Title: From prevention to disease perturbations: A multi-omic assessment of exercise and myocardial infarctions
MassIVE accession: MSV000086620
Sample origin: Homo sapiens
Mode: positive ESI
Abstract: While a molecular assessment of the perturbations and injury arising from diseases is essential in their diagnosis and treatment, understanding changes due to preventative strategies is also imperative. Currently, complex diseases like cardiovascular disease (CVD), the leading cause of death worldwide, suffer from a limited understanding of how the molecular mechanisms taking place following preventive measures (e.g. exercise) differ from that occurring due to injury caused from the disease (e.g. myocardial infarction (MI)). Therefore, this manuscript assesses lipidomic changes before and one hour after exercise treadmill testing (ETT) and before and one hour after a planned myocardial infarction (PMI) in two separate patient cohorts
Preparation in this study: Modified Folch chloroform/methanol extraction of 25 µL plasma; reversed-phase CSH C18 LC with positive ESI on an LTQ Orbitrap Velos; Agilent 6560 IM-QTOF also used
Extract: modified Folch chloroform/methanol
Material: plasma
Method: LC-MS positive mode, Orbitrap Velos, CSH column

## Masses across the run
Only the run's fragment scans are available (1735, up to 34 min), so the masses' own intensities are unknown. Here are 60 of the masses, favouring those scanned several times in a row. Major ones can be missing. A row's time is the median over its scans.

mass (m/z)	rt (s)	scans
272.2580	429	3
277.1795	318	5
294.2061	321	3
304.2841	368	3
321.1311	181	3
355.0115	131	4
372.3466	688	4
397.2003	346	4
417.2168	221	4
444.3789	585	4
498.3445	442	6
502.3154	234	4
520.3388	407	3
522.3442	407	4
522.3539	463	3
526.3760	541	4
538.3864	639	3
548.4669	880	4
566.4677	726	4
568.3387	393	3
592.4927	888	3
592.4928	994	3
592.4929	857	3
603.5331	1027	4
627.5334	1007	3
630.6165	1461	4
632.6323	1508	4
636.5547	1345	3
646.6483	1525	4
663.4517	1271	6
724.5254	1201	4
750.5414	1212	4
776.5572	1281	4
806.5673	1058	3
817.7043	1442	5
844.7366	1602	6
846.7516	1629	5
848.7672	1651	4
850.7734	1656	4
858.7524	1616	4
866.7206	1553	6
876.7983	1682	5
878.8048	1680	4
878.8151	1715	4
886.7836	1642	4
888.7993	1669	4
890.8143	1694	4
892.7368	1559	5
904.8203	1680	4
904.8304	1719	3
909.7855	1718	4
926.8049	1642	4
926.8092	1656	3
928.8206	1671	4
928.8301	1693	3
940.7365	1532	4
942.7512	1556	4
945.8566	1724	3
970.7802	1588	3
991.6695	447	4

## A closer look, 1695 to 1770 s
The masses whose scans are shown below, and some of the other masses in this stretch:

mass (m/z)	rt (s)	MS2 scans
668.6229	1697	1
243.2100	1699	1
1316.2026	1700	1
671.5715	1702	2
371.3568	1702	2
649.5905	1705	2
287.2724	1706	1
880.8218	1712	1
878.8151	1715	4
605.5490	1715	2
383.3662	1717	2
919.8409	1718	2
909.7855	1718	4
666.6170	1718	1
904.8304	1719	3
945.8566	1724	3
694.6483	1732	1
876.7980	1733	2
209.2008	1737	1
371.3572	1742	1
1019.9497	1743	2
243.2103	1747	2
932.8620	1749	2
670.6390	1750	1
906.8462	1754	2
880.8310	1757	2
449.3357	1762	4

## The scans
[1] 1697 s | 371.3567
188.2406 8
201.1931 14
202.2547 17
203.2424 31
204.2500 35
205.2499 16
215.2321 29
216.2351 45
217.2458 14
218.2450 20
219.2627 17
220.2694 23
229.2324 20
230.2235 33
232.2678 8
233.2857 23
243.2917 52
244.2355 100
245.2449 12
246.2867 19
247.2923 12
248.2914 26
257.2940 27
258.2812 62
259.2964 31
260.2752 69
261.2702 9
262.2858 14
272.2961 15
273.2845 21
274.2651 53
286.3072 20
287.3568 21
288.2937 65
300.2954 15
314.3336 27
Ion formula probably C27H45+. The selected precursor is its M+2 isotope peak.

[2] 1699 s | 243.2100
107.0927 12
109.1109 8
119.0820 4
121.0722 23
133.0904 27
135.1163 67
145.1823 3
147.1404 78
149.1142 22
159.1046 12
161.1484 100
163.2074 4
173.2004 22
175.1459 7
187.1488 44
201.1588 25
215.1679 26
Composition C18H27+; not identified further. A better scan would help confirm this. Much of the strong signal is not assigned to this ion.

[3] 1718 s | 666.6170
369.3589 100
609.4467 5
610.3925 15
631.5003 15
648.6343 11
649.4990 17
Composition C45H80NO2+; not identified further. Class: Steroids and steroid derivatives.

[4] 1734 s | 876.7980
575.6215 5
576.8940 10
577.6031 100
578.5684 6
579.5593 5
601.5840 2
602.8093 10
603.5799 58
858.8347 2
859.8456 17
Ion formula probably C55H106NO6+. A better scan would help confirm this.

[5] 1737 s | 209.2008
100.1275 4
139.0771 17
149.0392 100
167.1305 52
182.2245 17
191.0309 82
Composition C13H25N2+; not identified further. A better scan would help confirm this. Much of the strong signal is not assigned to this ion.

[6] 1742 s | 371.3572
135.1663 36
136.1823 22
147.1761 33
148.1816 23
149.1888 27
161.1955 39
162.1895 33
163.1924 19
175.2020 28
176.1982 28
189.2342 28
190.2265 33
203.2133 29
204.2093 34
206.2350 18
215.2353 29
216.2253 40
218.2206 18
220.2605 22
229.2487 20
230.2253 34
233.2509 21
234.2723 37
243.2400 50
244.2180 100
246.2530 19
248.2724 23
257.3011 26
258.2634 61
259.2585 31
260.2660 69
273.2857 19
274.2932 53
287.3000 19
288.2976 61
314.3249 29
Ion formula probably C27H45+. The selected precursor is its M+2 isotope peak.

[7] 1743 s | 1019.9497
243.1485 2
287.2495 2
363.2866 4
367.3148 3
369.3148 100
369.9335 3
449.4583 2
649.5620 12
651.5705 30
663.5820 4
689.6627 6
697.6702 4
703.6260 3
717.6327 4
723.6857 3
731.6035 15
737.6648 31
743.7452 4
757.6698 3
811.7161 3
Ion C72H123O2+, likely [M+H]+ of C72H122O2; structure open. A better scan would help confirm this.
Annotated peaks: m/z 743.7452 C54H95+; m/z 369.3148 C26H41O+
Structure candidates for C72H122O2 [M+H]+, most likely first: 25% CC(C)CCCC(C)C1CCC2C3CC=C4CC(CCCCCCCCC=CCCCCCCCC(=O)OC5CCC6(C)C(=CCC7C6CCC6(C)C(C(C)CCCC(C)C)CCC76)C5)CCC4(C)C3CCC12C; 75% none of these

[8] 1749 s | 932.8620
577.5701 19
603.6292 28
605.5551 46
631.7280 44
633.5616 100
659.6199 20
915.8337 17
Ion formula probably C59H114NO6+.

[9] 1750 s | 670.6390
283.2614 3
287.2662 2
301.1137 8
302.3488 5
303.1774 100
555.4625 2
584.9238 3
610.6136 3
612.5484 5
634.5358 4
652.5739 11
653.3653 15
Ion formula probably C45H82NO2+. The selected precursor is its M+2 isotope peak.

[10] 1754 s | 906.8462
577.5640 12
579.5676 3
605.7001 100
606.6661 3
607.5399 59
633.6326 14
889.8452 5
Ion formula probably C57H112NO6+. A better scan would help confirm this.

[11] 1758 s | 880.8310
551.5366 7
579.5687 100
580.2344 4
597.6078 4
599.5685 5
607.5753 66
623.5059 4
Ion formula probably C55H110NO6+.
Annotated peaks: m/z 579.5687 C38H75O3+

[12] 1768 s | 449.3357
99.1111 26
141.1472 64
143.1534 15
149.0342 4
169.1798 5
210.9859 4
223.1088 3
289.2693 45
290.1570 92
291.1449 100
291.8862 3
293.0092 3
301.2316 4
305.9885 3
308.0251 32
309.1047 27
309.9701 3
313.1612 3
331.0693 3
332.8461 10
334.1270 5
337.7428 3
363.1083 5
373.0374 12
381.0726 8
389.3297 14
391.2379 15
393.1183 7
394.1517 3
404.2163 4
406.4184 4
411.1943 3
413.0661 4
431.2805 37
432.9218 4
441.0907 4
Ion formula probably C26H45N2O4+. A better scan would help confirm this. Much of the strong signal is not assigned to this ion.

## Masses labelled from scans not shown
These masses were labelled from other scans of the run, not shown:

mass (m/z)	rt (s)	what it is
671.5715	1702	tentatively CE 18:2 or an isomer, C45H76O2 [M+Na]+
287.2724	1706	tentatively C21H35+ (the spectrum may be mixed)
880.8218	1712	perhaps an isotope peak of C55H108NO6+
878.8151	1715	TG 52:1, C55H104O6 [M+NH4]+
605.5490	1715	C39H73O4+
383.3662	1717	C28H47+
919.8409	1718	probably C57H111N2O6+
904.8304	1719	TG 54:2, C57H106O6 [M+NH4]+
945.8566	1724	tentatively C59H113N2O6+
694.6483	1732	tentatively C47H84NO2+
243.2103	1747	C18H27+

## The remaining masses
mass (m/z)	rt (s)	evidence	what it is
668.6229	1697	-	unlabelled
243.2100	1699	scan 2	probably C18H27+ (the spectrum may be mixed)
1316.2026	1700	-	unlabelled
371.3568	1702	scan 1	perhaps an isotope peak of C27H45+
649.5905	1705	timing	probably [M+H]+ of the molecule that gives 671.5715 (tentatively CE 18:2 or an isomer)
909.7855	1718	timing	probably [M+Na]+ of the molecule that gives 904.8304 (TG 54:2)
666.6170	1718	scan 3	C45H80NO2+
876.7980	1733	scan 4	tentatively C55H106NO6+
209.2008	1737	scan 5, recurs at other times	probably C13H25N2+ (the spectrum may be mixed) (perhaps background, or a peak's tail)
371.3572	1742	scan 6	perhaps an isotope peak of C27H45+
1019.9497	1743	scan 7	probably C72H122O2 [M+H]+
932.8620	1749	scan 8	tentatively C59H114NO6+
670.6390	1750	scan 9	perhaps an isotope peak of C45H82NO2+
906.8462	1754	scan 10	tentatively C57H112NO6+
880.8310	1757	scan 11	tentatively C55H110NO6+
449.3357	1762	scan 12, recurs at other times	tentatively C26H45N2O4+ (the spectrum may be mixed) (perhaps background, or a peak's tail)

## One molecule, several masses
- At 1702 s, 2 masses probably come from one molecule, tentatively CE 18:2 or an isomer (C45H76O2): 671.5715 [M+Na]+ and 649.5905 [M+H]+.
- At 1719 s, 2 masses probably come from one molecule, TG 54:2 (C57H106O6): 904.8304 [M+NH4]+ and 909.7855 [M+Na]+.